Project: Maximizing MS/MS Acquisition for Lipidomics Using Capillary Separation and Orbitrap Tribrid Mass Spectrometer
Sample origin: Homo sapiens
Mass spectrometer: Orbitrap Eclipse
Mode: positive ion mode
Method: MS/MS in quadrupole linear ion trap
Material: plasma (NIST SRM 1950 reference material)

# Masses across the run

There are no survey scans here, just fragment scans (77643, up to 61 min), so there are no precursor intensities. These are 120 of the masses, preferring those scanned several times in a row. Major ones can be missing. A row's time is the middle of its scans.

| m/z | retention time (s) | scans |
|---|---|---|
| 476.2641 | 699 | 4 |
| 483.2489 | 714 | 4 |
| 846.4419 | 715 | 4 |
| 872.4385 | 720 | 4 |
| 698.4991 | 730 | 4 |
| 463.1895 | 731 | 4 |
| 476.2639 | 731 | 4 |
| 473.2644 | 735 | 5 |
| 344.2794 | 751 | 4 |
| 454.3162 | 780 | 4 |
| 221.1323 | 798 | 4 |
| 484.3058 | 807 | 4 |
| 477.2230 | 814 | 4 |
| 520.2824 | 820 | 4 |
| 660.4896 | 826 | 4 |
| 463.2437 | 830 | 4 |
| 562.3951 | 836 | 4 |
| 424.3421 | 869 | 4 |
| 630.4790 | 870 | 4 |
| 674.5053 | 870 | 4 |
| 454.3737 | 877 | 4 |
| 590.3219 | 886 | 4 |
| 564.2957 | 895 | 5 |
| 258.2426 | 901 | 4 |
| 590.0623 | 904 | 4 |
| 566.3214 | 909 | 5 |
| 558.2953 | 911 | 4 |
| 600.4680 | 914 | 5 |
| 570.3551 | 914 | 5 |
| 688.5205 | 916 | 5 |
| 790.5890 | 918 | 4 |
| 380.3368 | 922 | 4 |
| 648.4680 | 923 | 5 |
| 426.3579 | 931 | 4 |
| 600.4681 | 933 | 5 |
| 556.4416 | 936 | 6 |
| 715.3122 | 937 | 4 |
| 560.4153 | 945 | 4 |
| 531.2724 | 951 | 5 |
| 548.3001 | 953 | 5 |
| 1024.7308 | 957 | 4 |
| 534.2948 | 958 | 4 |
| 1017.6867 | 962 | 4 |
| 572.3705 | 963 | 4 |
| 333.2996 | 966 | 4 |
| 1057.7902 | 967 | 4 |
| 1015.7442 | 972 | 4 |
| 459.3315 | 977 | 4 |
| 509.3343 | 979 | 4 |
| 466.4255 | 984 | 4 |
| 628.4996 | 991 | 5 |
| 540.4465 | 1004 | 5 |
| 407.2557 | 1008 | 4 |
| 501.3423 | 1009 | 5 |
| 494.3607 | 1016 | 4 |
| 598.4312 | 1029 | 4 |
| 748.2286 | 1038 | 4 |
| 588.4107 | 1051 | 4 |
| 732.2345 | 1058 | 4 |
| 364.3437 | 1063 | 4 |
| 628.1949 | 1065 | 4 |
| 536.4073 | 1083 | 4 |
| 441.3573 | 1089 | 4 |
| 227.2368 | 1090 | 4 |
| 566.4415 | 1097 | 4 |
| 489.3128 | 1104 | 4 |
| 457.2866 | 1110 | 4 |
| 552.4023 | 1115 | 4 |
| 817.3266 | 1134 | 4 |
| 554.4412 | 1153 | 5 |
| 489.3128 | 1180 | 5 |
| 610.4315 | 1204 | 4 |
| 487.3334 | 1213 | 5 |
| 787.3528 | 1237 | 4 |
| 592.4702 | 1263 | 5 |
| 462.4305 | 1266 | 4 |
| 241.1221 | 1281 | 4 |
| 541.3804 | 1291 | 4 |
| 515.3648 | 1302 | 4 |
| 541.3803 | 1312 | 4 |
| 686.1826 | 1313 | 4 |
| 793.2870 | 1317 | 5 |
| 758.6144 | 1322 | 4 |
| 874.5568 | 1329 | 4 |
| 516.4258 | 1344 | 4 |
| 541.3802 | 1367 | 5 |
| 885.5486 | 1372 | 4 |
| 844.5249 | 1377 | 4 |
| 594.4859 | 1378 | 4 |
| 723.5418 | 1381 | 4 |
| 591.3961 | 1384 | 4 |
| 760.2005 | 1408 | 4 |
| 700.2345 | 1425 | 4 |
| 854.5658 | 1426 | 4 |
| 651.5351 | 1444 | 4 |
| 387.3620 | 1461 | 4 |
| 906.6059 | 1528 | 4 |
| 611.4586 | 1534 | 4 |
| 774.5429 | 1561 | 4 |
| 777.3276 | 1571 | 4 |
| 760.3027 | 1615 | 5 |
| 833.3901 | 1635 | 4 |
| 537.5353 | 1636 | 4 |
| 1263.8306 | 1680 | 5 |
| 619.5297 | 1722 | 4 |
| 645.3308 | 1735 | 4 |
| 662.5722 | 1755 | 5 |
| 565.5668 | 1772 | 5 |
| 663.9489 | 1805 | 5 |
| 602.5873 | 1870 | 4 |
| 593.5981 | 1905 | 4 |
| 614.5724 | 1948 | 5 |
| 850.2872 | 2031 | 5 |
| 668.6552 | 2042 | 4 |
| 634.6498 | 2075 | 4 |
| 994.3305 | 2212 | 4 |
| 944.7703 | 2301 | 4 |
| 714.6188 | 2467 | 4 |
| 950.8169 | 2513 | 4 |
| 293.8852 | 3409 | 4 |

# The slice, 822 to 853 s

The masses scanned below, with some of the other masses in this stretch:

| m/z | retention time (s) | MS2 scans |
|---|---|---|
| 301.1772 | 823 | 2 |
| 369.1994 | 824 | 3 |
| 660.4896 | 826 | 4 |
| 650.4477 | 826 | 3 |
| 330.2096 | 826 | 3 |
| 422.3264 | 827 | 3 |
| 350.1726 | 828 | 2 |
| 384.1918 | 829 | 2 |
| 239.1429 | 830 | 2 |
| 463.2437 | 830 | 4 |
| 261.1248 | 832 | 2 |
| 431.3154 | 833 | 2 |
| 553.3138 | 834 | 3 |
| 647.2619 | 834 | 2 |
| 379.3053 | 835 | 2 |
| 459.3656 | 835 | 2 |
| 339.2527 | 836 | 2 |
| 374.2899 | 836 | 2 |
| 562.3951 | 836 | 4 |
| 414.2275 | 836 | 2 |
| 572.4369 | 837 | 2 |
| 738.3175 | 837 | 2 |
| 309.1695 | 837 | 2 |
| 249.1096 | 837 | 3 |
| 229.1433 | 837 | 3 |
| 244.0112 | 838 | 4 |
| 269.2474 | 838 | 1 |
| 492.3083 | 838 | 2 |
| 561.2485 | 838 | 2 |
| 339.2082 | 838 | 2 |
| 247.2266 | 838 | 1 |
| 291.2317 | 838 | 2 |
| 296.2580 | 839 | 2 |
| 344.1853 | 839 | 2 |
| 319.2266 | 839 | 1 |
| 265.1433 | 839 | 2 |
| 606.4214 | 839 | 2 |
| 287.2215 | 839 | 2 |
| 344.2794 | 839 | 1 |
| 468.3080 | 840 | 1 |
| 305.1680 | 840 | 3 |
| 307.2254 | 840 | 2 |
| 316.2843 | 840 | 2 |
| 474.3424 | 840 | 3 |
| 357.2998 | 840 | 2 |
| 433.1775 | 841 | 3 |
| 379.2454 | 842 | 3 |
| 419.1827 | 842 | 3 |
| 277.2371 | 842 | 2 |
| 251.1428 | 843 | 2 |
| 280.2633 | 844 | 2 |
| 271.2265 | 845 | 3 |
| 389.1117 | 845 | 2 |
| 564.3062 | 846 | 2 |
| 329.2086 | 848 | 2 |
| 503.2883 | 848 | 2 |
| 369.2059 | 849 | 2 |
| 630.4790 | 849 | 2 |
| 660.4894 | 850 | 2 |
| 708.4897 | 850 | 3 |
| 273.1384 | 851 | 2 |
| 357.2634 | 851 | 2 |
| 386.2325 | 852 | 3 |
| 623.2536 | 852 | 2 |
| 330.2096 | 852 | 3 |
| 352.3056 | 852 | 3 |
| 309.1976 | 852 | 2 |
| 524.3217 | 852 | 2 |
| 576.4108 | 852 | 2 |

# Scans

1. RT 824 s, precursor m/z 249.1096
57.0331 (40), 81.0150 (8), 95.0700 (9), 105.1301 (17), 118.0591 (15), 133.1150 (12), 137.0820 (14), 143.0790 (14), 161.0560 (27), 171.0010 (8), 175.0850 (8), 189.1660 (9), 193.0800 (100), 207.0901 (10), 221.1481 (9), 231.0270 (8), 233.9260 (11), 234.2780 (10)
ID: Best ion formula, uncertain: C12H18NaO4+.

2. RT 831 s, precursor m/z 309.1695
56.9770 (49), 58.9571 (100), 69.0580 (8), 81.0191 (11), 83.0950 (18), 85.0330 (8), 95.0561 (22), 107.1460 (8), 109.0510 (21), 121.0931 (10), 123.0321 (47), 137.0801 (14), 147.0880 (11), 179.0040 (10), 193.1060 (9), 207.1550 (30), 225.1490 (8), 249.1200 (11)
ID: Best ion formula, uncertain: C17H25O5+. This scan alone may not settle the call. Much of the strong signal is not assigned to this ion.

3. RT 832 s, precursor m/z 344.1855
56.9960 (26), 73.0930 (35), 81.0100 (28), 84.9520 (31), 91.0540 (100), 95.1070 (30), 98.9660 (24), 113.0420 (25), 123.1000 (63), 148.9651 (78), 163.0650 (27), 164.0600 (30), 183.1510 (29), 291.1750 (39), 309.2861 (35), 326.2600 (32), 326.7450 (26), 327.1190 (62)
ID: Composition C20H26NO4+; not identified further. Much of the strong signal is not assigned to this ion.

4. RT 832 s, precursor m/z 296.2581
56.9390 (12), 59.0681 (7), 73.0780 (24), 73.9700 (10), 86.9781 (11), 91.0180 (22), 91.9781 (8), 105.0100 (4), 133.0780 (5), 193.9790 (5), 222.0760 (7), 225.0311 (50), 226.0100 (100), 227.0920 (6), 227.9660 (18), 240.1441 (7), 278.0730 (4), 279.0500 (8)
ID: Best ion formula, uncertain: C18H34NO2+. Much of the strong signal is not assigned to this ion.

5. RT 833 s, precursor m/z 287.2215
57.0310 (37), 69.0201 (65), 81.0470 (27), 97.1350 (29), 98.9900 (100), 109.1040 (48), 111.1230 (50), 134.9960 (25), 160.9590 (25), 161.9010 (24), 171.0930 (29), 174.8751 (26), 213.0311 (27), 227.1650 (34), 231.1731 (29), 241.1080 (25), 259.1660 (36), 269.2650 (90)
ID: Best ion formula, uncertain: C16H31O4+. This ion alone may not settle the call. Much of the strong signal is not assigned to this ion.

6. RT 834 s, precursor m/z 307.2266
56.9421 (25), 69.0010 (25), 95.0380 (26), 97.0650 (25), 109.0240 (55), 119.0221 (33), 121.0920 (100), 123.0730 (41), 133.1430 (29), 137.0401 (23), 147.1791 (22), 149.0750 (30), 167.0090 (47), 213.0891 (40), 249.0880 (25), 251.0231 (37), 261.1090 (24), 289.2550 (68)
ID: Best ion formula, uncertain: C19H31O3+.

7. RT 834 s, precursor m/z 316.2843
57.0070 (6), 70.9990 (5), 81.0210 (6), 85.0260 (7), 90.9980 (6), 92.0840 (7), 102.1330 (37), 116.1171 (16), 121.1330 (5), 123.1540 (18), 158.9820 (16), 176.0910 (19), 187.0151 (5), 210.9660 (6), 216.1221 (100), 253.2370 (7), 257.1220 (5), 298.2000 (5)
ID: Best ion formula, uncertain: C18H38NO3+. This scan alone may not settle the call. Much of the strong signal is not assigned to this ion.

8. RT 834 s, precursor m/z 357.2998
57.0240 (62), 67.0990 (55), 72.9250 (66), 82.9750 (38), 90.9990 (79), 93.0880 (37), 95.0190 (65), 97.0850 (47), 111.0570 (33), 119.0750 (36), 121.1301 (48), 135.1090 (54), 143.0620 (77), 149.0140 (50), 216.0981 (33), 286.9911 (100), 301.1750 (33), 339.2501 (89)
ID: Best ion formula, uncertain: C21H41O4+. Much of the strong signal is not assigned to this ion.

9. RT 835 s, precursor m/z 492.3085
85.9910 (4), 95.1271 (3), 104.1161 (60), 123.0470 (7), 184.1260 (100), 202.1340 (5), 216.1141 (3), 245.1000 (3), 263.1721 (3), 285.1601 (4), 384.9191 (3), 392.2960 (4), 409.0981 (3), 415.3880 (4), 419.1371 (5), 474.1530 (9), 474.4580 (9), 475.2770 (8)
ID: Best ion formula, uncertain: C24H47NO7P+. This scan alone may not settle the call.

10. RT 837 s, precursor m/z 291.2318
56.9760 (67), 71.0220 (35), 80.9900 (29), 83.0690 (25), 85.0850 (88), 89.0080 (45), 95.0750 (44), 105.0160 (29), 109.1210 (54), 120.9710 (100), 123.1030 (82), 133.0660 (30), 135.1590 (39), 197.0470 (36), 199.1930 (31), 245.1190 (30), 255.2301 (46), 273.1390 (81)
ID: Best ion formula, uncertain: C19H31O2+. Much of the strong signal is not assigned to this ion.

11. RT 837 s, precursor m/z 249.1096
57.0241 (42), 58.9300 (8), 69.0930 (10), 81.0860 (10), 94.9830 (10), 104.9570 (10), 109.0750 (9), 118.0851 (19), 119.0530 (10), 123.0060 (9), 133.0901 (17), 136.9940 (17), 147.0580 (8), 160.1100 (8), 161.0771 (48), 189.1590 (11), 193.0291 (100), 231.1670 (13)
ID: Composition C12H18NaO4+; not identified further. This ion alone may not settle the call. Much of the strong signal is not assigned to this ion.

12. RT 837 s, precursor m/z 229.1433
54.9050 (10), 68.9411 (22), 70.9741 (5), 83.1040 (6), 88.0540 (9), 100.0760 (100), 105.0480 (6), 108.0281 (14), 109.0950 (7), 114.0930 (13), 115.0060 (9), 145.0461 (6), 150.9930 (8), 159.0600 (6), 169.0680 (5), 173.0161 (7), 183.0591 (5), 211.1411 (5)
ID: Best ion formula, uncertain: C12H21O4+. This ion alone may not settle the call. Much of the strong signal is not assigned to this ion.

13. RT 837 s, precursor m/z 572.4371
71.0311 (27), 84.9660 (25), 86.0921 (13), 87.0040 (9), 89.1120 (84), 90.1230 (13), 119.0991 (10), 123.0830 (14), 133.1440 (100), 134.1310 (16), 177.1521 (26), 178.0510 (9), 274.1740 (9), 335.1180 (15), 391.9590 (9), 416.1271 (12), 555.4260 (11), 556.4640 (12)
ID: Composition C28H62NO10+; not identified further. This scan alone may not settle the call. Much of the strong signal is not assigned to this ion.

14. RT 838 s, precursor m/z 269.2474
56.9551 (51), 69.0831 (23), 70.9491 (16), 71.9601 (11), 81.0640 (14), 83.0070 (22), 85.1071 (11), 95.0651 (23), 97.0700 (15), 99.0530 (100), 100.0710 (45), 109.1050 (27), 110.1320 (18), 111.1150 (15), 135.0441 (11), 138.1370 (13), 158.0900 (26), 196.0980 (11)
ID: Best ion formula, uncertain: C17H33O2+. Much of the strong signal is not assigned to this ion.

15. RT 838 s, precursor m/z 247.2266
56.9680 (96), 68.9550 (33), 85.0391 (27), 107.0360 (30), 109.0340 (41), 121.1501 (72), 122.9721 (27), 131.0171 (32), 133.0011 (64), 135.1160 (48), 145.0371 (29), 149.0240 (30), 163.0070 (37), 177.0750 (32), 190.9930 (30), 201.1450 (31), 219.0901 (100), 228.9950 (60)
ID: Formula: undetermined. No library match.

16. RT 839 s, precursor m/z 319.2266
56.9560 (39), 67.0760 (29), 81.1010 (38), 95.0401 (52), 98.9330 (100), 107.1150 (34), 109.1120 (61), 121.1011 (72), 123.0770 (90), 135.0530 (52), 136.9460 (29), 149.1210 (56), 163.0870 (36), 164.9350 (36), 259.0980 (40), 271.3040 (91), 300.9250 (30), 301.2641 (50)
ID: Formula: undetermined. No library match.

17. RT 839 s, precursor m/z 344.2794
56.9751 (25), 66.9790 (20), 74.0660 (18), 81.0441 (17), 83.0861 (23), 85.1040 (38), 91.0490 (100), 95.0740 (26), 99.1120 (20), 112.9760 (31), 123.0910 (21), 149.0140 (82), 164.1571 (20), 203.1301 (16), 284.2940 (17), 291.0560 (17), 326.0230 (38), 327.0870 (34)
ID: Best ion formula, uncertain: C19H38NO4+. Much of the strong signal is not assigned to this ion.

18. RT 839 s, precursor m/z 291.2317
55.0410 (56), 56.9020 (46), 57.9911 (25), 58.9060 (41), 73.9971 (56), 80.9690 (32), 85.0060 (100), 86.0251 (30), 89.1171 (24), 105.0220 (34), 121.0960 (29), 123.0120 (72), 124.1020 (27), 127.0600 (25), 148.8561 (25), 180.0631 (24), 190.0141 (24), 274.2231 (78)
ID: Best ion formula, uncertain: C19H31O2+. Much of the strong signal is not assigned to this ion.

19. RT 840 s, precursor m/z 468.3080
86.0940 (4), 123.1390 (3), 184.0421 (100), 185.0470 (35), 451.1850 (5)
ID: Composition C22H47NO7P+; not identified further. This scan alone may not settle the call.

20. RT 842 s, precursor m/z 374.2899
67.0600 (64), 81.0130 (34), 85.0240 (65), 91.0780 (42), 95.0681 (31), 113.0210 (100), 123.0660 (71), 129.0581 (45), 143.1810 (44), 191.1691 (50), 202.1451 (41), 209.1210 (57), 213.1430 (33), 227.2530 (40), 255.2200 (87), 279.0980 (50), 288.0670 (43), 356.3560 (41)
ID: Formula: undetermined. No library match.

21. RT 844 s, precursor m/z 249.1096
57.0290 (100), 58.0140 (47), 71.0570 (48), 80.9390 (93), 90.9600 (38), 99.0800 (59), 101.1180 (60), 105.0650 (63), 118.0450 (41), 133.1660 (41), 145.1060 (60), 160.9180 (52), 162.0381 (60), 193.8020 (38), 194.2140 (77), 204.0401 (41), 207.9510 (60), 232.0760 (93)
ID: Composition C12H18NaO4+; not identified further. This ion alone may not settle the call. Much of the strong signal is not assigned to this ion.

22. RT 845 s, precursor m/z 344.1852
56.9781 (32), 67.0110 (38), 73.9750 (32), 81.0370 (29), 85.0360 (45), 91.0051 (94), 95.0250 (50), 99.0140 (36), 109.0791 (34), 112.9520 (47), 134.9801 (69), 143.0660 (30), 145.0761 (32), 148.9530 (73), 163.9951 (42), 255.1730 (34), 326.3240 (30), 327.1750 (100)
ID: Best ion formula, uncertain: C20H26NO4+. Much of the strong signal is not assigned to this ion.

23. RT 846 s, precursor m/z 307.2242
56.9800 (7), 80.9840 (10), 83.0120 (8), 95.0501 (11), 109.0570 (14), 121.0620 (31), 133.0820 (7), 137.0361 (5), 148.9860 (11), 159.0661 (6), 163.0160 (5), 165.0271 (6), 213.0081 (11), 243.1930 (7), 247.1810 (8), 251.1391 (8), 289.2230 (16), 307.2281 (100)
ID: Formula: undetermined. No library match.

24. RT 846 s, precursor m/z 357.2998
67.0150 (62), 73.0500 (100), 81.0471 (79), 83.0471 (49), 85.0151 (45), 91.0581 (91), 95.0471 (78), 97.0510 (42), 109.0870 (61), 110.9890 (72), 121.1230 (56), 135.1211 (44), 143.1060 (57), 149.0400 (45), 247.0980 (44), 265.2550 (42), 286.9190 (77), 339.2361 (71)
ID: Best ion formula, uncertain: C21H41O4+. This scan alone may not settle the call.

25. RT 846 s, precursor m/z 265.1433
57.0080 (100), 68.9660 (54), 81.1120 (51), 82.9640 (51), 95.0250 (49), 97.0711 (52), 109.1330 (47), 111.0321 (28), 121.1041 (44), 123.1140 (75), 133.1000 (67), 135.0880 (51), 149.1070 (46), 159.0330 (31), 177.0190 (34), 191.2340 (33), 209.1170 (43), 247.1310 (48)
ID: Best ion formula, uncertain: C15H21O4+. Much of the strong signal is not assigned to this ion.

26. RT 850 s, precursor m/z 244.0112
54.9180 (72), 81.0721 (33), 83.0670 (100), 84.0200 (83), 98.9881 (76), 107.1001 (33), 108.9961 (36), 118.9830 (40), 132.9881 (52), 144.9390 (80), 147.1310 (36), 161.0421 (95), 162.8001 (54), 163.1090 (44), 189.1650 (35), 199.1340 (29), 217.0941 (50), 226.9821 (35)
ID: Formula: undetermined. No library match.

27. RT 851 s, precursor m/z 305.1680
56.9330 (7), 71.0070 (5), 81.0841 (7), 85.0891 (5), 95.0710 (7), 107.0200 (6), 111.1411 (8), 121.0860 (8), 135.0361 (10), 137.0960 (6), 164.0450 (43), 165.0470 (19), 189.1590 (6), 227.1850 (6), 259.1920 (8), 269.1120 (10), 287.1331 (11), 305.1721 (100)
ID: Formula: undetermined. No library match.

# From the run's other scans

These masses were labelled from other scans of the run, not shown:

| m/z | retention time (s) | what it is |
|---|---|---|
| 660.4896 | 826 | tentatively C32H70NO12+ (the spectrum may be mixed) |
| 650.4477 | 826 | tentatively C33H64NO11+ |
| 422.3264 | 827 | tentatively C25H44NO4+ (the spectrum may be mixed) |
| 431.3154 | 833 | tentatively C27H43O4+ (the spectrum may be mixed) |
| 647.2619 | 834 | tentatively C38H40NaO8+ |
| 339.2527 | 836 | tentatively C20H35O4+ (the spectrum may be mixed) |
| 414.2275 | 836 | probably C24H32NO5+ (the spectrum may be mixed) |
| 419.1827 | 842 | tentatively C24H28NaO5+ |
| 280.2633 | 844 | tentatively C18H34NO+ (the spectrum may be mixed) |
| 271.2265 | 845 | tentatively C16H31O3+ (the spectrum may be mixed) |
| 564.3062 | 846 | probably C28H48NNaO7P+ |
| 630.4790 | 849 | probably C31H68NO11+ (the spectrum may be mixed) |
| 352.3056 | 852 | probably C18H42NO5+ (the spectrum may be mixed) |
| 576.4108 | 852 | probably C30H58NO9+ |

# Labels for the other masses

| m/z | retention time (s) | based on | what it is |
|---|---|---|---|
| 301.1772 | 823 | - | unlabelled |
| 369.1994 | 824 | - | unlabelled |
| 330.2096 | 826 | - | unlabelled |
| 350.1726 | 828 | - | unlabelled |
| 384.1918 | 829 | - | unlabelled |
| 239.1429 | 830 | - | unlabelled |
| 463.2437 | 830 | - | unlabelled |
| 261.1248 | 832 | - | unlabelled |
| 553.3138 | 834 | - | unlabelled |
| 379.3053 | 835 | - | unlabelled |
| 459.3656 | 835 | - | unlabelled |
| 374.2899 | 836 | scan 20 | unlabelled |
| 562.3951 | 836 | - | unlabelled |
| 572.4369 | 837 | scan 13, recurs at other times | probably C28H62NO10+ (the spectrum may be mixed) (perhaps background, or a peak's tail) |
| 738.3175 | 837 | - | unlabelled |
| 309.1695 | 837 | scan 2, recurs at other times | tentatively C17H25O5+ (the spectrum may be mixed) (perhaps background, or a peak's tail) |
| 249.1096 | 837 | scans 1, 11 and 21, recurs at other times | tentatively C12H18NaO4+ (perhaps background, or a peak's tail) |
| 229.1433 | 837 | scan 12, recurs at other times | tentatively C12H21O4+ (the spectrum may be mixed) (perhaps background, or a peak's tail) |
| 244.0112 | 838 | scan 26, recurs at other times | unlabelled (perhaps background, or a peak's tail) |
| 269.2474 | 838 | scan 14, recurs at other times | tentatively C17H33O2+ (the spectrum may be mixed) (perhaps background, or a peak's tail) |
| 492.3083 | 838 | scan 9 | tentatively C24H47NO7P+ |
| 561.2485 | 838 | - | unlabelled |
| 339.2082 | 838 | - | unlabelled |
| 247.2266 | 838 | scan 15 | unlabelled |
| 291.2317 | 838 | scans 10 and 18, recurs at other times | tentatively C19H31O2+ (the spectrum may be mixed) (perhaps background, or a peak's tail) |
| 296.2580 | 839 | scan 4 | tentatively C18H34NO2+ (the spectrum may be mixed) |
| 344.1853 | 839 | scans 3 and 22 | probably C20H26NO4+ (the spectrum may be mixed) |
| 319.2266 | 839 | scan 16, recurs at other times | unlabelled (perhaps background, or a peak's tail) |
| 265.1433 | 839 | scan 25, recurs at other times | tentatively C15H21O4+ (the spectrum may be mixed) (perhaps background, or a peak's tail) |
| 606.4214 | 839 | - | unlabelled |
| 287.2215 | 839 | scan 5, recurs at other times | tentatively C16H31O4+ (the spectrum may be mixed) (perhaps background, or a peak's tail) |
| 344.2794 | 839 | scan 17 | tentatively C19H38NO4+ (the spectrum may be mixed) |
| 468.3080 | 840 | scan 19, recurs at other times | probably C22H47NO7P+ (perhaps background, or a peak's tail) |
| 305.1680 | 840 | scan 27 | unlabelled |
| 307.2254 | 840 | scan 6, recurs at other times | tentatively C19H31O3+ (perhaps background, or a peak's tail) |
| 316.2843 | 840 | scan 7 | tentatively C18H38NO3+ (the spectrum may be mixed) |
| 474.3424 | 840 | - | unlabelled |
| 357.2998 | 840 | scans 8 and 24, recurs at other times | tentatively C21H41O4+ (the spectrum may be mixed) (perhaps background, or a peak's tail) |
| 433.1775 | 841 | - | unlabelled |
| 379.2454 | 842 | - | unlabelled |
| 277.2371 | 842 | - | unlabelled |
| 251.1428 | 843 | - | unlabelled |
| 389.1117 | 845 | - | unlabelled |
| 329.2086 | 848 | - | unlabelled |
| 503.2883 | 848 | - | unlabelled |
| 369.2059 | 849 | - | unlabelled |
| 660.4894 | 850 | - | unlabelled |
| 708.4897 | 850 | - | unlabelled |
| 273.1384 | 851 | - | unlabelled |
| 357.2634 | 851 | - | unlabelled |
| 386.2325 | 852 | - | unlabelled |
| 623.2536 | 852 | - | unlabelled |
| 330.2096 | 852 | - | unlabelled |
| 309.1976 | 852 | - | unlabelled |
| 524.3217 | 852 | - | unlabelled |